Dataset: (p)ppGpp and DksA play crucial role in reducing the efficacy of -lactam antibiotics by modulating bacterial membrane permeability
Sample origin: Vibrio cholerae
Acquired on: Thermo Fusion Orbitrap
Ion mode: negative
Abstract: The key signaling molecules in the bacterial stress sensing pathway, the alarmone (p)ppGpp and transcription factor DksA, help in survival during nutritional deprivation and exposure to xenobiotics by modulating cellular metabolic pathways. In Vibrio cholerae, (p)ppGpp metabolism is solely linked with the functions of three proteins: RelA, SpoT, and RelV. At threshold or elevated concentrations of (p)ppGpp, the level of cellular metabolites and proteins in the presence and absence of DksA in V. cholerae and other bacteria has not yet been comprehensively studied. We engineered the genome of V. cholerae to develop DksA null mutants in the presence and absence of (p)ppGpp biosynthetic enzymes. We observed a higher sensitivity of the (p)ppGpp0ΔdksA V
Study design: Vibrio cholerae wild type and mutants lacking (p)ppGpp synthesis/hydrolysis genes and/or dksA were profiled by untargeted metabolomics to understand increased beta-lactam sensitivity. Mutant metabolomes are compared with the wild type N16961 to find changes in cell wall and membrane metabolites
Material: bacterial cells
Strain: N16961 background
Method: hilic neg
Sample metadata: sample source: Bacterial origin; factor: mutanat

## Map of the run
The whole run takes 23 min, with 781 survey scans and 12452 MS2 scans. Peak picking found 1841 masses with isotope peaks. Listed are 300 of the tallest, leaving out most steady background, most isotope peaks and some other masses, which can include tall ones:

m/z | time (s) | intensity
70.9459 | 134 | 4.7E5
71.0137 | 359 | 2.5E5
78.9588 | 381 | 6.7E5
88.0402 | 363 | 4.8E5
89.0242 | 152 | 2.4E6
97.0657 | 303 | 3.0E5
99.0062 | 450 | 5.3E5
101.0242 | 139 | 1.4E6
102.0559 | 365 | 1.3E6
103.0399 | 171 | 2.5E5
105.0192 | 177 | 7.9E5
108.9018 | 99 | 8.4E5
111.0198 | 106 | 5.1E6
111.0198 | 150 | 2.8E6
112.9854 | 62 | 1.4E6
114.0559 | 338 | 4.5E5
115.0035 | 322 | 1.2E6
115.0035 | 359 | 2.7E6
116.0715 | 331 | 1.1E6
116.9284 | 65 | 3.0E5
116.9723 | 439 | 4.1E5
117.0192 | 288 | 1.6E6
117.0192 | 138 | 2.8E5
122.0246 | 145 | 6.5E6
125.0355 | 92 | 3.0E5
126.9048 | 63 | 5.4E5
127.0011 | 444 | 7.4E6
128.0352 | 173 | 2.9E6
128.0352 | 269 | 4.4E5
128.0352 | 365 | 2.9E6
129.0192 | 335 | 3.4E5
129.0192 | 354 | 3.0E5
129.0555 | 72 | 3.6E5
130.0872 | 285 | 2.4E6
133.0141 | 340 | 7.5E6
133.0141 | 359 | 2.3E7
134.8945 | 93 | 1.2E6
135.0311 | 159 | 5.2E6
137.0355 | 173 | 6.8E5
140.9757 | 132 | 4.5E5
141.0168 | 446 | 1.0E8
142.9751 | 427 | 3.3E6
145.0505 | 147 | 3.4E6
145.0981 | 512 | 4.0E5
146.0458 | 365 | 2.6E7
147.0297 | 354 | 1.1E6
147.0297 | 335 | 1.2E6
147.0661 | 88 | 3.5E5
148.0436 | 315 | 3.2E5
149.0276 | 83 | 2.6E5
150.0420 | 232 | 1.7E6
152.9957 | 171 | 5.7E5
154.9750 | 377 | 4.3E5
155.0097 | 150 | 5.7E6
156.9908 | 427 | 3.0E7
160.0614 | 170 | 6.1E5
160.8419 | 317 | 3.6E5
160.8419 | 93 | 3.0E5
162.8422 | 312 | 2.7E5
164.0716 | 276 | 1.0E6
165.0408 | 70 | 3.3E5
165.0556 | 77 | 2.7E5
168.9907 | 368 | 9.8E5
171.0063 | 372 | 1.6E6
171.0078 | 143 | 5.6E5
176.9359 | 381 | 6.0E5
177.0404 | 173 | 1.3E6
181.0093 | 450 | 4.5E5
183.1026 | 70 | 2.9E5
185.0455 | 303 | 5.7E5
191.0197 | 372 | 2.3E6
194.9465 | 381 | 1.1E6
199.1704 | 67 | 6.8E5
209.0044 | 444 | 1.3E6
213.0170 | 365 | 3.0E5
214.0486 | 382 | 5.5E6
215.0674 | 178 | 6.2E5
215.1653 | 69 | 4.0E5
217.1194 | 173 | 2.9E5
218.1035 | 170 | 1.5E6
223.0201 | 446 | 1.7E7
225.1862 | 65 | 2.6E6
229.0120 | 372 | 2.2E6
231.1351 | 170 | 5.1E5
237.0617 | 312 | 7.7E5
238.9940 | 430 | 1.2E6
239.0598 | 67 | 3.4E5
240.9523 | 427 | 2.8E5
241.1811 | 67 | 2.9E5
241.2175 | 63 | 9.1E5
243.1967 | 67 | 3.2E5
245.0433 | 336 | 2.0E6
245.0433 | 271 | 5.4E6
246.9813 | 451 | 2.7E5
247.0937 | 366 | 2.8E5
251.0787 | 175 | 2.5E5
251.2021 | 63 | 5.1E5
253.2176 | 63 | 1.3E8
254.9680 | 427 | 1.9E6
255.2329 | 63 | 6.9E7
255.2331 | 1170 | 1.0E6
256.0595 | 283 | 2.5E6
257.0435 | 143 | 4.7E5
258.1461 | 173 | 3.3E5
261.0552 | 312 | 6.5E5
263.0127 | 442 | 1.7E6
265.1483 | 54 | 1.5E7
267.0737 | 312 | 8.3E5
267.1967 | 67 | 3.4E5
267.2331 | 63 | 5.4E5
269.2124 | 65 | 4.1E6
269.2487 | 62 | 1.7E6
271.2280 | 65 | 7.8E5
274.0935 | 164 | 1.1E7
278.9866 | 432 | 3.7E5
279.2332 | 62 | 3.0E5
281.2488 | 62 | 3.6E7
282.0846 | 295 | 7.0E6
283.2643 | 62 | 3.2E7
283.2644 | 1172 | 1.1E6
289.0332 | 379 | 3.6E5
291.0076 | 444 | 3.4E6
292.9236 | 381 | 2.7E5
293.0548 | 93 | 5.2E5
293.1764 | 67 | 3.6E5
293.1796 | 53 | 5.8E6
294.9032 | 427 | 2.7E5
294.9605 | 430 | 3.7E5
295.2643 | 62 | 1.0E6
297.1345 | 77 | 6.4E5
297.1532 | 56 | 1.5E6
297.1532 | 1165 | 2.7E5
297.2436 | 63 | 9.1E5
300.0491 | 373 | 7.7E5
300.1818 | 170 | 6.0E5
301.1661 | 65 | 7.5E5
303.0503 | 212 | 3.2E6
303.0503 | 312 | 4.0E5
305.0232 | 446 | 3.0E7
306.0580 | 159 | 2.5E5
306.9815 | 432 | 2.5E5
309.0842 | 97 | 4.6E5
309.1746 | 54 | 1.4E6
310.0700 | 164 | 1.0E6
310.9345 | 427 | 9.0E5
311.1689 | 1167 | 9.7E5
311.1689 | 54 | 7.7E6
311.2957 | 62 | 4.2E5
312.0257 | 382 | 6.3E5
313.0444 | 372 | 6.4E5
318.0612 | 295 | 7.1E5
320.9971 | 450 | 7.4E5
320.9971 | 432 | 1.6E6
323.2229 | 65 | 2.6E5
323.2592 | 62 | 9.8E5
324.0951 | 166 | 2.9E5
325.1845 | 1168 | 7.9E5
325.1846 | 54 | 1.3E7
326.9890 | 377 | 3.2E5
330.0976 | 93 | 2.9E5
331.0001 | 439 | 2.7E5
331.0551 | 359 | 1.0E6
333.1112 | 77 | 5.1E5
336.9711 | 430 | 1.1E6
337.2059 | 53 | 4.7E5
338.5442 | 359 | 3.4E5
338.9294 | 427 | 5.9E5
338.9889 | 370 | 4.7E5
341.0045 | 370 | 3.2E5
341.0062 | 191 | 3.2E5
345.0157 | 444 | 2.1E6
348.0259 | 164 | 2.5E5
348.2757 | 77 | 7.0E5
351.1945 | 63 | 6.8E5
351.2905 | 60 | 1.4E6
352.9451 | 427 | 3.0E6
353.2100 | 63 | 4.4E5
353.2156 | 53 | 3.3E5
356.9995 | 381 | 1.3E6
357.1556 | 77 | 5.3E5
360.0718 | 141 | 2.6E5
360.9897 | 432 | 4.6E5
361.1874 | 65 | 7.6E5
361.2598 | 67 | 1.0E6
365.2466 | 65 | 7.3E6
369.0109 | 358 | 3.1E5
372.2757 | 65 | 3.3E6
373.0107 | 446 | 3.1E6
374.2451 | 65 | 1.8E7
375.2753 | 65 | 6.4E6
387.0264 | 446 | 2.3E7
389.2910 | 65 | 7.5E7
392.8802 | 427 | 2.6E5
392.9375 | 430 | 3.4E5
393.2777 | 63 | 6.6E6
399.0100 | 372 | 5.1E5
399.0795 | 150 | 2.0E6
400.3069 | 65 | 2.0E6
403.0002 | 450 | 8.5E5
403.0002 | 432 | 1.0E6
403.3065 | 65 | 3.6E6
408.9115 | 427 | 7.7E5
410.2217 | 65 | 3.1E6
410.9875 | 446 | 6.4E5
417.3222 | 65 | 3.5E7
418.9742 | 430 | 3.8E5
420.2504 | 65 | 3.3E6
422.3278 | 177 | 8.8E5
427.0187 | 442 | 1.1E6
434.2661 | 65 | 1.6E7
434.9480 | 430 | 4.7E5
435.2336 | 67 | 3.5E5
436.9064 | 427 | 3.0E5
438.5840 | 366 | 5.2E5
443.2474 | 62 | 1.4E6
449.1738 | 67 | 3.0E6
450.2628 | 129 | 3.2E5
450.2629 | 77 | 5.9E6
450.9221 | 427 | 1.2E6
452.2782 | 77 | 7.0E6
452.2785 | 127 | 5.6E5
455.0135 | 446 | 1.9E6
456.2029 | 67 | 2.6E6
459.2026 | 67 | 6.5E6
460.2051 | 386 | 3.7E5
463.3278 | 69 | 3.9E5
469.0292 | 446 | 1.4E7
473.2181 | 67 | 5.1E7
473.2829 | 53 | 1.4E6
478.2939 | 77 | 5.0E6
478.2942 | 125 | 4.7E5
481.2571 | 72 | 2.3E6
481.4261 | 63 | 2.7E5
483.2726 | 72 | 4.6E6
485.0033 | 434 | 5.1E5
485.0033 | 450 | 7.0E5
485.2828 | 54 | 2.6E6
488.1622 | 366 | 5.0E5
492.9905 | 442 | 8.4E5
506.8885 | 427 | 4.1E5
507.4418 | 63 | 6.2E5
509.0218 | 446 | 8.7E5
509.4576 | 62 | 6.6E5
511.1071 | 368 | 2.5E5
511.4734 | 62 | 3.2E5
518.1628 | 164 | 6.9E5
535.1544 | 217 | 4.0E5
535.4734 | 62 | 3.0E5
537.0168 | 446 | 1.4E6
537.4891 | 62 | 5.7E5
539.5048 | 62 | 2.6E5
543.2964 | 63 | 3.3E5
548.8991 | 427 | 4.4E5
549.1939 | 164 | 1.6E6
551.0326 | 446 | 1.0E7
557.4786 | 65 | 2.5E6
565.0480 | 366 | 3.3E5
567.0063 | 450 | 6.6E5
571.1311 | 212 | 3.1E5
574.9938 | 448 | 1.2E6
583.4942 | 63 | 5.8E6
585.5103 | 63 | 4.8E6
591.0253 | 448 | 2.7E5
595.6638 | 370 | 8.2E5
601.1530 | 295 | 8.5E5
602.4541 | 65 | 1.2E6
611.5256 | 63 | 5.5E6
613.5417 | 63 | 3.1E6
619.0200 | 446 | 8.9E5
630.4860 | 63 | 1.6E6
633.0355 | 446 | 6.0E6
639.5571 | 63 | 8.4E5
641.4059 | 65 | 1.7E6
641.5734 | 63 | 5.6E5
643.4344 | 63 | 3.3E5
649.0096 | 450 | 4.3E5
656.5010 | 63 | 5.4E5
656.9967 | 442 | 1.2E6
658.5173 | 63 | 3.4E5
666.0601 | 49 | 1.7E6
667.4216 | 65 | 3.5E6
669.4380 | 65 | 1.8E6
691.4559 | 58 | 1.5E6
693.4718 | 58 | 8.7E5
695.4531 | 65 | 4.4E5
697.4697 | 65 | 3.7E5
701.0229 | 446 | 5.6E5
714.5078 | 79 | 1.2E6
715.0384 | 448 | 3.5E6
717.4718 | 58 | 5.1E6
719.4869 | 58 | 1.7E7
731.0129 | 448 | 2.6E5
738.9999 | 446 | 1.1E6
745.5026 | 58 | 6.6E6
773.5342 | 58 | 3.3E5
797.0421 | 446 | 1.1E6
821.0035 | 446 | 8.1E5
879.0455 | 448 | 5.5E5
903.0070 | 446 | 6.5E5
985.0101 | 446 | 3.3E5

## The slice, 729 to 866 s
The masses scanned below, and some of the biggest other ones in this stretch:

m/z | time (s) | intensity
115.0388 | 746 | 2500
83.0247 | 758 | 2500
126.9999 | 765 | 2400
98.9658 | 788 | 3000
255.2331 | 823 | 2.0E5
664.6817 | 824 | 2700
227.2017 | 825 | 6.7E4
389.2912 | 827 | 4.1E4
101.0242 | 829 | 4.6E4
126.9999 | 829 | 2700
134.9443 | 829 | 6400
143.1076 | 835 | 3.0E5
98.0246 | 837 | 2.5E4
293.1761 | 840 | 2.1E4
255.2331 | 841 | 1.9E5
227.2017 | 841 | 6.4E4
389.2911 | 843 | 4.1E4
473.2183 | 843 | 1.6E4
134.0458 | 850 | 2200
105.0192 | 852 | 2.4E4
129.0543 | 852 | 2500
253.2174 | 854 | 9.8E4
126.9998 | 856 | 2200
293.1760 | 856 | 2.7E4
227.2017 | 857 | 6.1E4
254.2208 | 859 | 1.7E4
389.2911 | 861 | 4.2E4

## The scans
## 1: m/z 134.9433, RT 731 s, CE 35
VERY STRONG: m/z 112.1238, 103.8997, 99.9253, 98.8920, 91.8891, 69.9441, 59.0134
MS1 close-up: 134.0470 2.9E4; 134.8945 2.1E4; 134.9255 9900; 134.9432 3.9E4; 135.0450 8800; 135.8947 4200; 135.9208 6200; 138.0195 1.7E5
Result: Reads as inorganic or metal-containing ion. The spectrum may be mixed.

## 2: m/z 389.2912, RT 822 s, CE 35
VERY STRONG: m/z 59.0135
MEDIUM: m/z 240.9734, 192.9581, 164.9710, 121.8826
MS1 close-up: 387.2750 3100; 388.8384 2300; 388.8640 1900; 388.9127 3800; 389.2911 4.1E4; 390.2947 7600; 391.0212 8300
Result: Composition C21H41O6-; not identified further.
Fragment ions: 59.0135 C2H3O2-

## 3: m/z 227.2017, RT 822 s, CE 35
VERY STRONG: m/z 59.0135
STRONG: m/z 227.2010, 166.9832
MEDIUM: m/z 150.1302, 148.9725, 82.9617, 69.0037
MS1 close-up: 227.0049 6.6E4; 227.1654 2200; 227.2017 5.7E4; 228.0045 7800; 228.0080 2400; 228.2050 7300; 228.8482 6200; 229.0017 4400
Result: Ion C14H27O2-, likely [M-H]- of C14H28O2; structure open. Likely class: Fatty Acyls.
Fragment ions: 227.2010 precursor; 59.0135 C2H3O2- loss of C12H24
Structure candidates for C14H28O2 [M-H]-, most likely first: Dodecyl acetate, CCCCCCCCCCCCOC(C)=O (0.11); Myristic acid, CCCCCCCCCCCCCC(=O)O (0.10); not listed (0.79)

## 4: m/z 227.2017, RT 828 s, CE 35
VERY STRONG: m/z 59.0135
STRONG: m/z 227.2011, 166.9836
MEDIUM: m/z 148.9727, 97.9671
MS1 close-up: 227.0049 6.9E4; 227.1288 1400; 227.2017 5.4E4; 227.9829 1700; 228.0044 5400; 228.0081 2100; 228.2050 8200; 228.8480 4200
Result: Ion C14H27O2-, likely [M-H]- of C14H28O2; structure open. Likely class: Fatty Acyls.
Fragment ions: 227.2011 precursor; 59.0135 C2H3O2- loss of C12H24
Structure candidates for C14H28O2 [M-H]-, most likely first: Dodecyl acetate, CCCCCCCCCCCCOC(C)=O (0.11); Myristic acid, CCCCCCCCCCCCCC(=O)O (0.10); not listed (0.79)

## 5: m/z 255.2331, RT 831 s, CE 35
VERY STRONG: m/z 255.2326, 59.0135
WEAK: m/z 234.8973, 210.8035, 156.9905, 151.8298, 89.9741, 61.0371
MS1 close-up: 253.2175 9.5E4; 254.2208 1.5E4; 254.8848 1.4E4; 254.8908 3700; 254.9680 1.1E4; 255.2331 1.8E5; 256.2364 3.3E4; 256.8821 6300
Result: Composition C16H31O2-; not identified further.
Fragment ions: 255.2326 precursor; 59.0135 C2H3O2- loss of C14H28
Structure candidates for C16H32O2 [M-H]-, most likely first: Tetradecyl acetate, CCCCCCCCCCCCCCOC(C)=O (0.25); tetradecan-2-yl acetate, CCCCCCCCCCCCC(C)OC(C)=O (0.05); tetradecan-5-yl acetate, CCCCCCCCCC(CCCC)OC(C)=O (0.04); tetradecan-6-yl acetate, CCCCCCCCC(CCCCC)OC(C)=O (0.03); not listed (0.63)

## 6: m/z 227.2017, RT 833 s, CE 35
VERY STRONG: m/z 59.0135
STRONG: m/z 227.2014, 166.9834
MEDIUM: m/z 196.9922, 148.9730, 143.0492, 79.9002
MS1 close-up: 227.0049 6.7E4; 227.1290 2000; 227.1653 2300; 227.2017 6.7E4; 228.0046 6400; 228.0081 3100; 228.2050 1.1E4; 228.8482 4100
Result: Ion C14H27O2-, likely [M-H]- of C14H28O2; structure open.
Fragment ions: 227.2014 precursor; 59.0135 C2H3O2- loss of C12H24
Structure candidates for C14H28O2 [M-H]-, most likely first: Dodecyl acetate, CCCCCCCCCCCCOC(C)=O (0.11); Myristic acid, CCCCCCCCCCCCCC(=O)O (0.10); not listed (0.79)

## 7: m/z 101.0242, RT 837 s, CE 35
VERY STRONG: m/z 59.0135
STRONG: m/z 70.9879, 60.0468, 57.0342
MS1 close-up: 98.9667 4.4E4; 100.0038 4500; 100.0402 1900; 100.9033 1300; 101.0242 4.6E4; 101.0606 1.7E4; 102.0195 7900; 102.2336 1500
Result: Composition C4H5O3-; not identified further.
Fragment ions: 59.0135 C2H3O2- loss of C2H2O; 57.0342 C3H5O- loss of CO2

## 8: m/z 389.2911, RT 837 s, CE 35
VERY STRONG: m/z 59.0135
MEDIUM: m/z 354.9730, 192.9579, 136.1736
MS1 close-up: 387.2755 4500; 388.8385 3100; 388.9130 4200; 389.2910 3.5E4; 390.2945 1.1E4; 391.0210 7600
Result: Composition C21H41O6-; not identified further.
Fragment ions: 59.0135 C2H3O2-

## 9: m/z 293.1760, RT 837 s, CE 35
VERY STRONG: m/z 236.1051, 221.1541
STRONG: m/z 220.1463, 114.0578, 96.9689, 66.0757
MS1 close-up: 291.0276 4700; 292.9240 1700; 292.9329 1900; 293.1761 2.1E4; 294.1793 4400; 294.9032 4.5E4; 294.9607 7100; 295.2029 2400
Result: Composition C17H25O4-; not identified further.
Fragment ions: 236.1051 C13H16O4-•; 221.1541 C14H21O2- loss of C3H4O2; 220.1463 C14H20O2-•

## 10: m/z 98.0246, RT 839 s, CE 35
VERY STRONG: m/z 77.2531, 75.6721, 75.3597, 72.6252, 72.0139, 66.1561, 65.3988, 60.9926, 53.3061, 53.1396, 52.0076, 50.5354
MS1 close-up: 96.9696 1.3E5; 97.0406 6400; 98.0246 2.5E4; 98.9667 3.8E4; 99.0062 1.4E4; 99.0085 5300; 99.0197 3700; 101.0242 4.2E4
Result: Best ion formula, uncertain: C4H4NO2-. Some main peaks are unassigned, so the spectrum may be mixed.

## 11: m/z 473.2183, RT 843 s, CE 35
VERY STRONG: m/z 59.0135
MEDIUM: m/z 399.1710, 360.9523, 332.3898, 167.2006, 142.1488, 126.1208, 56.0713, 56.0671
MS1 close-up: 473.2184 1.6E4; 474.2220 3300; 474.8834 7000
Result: Best ion formula, uncertain: C26H33O8-. Some main peaks are unassigned, so the spectrum may be mixed.

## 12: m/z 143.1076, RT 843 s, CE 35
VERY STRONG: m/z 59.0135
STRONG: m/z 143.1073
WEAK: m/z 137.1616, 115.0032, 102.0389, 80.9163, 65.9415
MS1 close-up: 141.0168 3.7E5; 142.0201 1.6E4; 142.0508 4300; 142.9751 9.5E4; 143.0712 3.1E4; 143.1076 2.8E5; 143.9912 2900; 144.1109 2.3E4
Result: Ion C8H15O2-, likely [M-H]- of C8H16O2; structure open.
Fragment ions: 143.1073 precursor; 59.0135 C2H3O2- loss of C6H12
Structure candidates for C8H16O2 [M-H]-, most likely first: Hexyl acetate, CCCCCCOC(C)=O (0.25); not listed (0.75)

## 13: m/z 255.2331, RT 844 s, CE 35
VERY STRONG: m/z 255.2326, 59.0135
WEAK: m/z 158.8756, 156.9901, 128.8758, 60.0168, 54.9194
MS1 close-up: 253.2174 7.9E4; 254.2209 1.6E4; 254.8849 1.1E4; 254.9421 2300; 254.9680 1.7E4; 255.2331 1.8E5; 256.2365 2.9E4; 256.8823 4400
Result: Ion C16H31O2-, likely [M-H]- of C16H32O2; structure open.
Fragment ions: 255.2326 precursor; 59.0135 C2H3O2- loss of C14H28

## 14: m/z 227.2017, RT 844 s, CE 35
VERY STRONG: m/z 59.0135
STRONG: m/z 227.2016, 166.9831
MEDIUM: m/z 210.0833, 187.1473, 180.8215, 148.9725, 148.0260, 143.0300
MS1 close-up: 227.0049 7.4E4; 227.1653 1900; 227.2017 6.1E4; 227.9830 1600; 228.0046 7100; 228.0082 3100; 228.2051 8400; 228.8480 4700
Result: Ion C14H27O2-, likely [M-H]- of C14H28O2; structure open. Likely class: Fatty Acyls.
Fragment ions: 227.2016 precursor; 59.0135 C2H3O2- loss of C12H24
Structure candidates for C14H28O2 [M-H]-, most likely first: Dodecyl acetate, CCCCCCCCCCCCOC(C)=O (0.11); Myristic acid, CCCCCCCCCCCCCC(=O)O (0.10); not listed (0.79)

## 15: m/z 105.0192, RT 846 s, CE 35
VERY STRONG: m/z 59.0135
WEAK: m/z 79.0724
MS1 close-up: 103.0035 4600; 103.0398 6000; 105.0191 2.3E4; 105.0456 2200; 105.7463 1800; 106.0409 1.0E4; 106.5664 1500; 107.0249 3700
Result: Composition C3H5O4-; not identified further.
Fragment ions: 59.0135 C2H3O2- loss of CH2O2

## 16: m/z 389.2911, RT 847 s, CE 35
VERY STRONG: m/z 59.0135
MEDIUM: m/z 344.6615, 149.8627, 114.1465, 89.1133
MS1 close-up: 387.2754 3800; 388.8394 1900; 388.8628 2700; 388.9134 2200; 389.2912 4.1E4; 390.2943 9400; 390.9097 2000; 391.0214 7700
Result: Composition C21H41O6-; not identified further.
Fragment ions: 59.0135 C2H3O2-

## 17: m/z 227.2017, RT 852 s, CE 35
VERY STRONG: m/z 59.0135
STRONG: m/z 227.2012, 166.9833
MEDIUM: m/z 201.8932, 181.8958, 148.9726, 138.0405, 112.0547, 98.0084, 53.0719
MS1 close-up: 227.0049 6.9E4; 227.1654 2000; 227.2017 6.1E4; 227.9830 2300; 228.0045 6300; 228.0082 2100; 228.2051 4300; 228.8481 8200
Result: Ion C14H27O2-, likely [M-H]- of C14H28O2; structure open. Likely class: Fatty Acyls.
Fragment ions: 227.2012 precursor; 59.0135 C2H3O2- loss of C12H24
Structure candidates for C14H28O2 [M-H]-, most likely first: Dodecyl acetate, CCCCCCCCCCCCOC(C)=O (0.11); Myristic acid, CCCCCCCCCCCCCC(=O)O (0.10); not listed (0.79)

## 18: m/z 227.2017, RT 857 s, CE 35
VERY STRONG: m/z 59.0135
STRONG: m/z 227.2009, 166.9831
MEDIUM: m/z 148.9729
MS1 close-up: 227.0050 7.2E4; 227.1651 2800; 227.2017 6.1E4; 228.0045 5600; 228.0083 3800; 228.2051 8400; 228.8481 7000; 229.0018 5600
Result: Ion C14H27O2-, likely [M-H]- of C14H28O2; structure open. Likely class: Fatty Acyls.
Fragment ions: 227.2009 precursor; 59.0135 C2H3O2- loss of C12H24
Structure candidates for C14H28O2 [M-H]-, most likely first: Dodecyl acetate, CCCCCCCCCCCCOC(C)=O (0.11); Myristic acid, CCCCCCCCCCCCCC(=O)O (0.10); not listed (0.79)

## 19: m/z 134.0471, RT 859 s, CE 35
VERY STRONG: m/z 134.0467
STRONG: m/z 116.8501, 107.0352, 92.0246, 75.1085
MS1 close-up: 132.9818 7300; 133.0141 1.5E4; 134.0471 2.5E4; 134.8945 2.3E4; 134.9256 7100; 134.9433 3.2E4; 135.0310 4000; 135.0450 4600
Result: Composition C5H4N5-; not identified further.
Fragment ions: 134.0467 precursor; 107.0352 C4H3N4- loss of HCN; 92.0246 C4H2N3- loss of CH2N2

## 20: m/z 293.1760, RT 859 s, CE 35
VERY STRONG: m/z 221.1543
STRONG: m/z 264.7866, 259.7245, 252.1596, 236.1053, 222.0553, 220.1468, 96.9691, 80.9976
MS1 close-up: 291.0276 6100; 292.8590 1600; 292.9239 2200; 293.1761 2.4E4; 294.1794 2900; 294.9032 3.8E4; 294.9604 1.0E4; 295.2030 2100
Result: Composition C17H25O4-; not identified further.
Fragment ions: 236.1053 C13H16O4-•; 221.1543 C14H21O2- loss of C3H4O2; 220.1468 C14H20O2-•; 80.9976 C4HO2-

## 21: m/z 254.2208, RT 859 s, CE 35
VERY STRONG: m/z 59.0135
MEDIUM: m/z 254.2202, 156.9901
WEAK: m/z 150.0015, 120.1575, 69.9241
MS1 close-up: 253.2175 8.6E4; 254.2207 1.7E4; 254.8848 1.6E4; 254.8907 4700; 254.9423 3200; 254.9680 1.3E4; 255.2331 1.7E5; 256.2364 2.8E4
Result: Best ion formula, uncertain: C16H29O2-. The selected precursor is its M+1 isotope peak. The spectrum may be mixed.

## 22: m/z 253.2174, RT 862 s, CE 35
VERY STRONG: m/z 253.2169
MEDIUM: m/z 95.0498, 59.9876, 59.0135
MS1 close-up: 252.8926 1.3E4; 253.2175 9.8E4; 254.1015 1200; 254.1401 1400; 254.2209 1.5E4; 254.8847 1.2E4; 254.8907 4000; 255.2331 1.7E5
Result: Composition C16H29O2-; not identified further.
Fragment ions: 253.2169 precursor; 95.0498 C6H7O- loss of C10H22O; 59.0135 C2H3O2- loss of C14H26

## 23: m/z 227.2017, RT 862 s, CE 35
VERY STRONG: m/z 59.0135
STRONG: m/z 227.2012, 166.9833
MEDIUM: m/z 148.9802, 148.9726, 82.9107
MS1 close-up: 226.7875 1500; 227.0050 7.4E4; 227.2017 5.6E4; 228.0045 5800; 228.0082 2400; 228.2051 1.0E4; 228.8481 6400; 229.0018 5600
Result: Ion C14H27O2-, likely [M-H]- of C14H28O2; structure open. Likely class: Fatty Acyls.
Fragment ions: 227.2012 precursor; 59.0135 C2H3O2- loss of C12H24
Structure candidates for C14H28O2 [M-H]-, most likely first: Dodecyl acetate, CCCCCCCCCCCCOC(C)=O (0.11); Myristic acid, CCCCCCCCCCCCCC(=O)O (0.10); not listed (0.79)

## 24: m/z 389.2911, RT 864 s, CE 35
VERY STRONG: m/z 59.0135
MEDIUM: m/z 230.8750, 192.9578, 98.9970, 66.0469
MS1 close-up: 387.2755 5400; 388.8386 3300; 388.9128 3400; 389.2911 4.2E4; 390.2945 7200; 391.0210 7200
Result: Composition C21H41O6-; not identified further.
Fragment ions: 59.0135 C2H3O2-

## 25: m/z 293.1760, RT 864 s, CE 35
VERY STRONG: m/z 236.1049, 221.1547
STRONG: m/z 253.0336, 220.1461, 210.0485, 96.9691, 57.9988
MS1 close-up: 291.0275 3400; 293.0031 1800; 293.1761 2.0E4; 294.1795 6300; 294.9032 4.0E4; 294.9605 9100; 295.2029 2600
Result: Composition C17H25O4-; not identified further.
Fragment ions: 236.1049 C13H16O4-•; 221.1547 C14H21O2- loss of C3H4O2; 220.1461 C14H20O2-•

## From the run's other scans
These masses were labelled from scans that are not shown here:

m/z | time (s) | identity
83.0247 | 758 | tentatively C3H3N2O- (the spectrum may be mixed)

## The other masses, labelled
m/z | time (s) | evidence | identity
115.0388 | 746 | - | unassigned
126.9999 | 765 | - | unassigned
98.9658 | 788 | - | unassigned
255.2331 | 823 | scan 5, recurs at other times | C16H31O2- (perhaps background, or a peak's tail)
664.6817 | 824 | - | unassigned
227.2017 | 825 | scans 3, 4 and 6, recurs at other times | probably C14H28O2 [M-H]- (perhaps background, or a peak's tail)
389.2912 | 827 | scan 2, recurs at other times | C21H41O6- (perhaps background, or a peak's tail)
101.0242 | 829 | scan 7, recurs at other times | C4H5O3- (perhaps background, or a peak's tail)
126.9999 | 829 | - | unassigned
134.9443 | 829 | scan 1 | probably an inorganic or metal-containing ion
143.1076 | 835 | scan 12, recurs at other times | probably C8H16O2 [M-H]- (perhaps background, or a peak's tail)
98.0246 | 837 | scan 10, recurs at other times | tentatively C4H4NO2- (the spectrum may be mixed) (perhaps background, or a peak's tail)
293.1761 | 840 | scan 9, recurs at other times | C17H25O4- (perhaps background, or a peak's tail)
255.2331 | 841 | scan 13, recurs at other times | probably C16H32O2 [M-H]- (perhaps background, or a peak's tail)
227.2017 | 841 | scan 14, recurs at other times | probably C14H28O2 [M-H]- (perhaps background, or a peak's tail)
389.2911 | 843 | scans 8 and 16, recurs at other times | C21H41O6- (perhaps background, or a peak's tail)
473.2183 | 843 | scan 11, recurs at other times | tentatively C26H33O8- (the spectrum may be mixed) (perhaps background, or a peak's tail)
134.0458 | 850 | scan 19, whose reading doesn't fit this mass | unassigned
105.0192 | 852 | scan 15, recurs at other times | C3H5O4- (perhaps background, or a peak's tail)
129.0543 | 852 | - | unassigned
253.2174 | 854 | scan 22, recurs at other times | C16H29O2- (perhaps background, or a peak's tail)
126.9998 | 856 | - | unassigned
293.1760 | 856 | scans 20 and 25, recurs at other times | C17H25O4- (perhaps background, or a peak's tail)
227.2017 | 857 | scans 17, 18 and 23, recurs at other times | probably C14H28O2 [M-H]- (perhaps background, or a peak's tail)
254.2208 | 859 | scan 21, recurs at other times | perhaps an isotope peak of C16H29O2- (perhaps background, or a peak's tail)
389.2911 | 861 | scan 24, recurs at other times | C21H41O6- (perhaps background, or a peak's tail)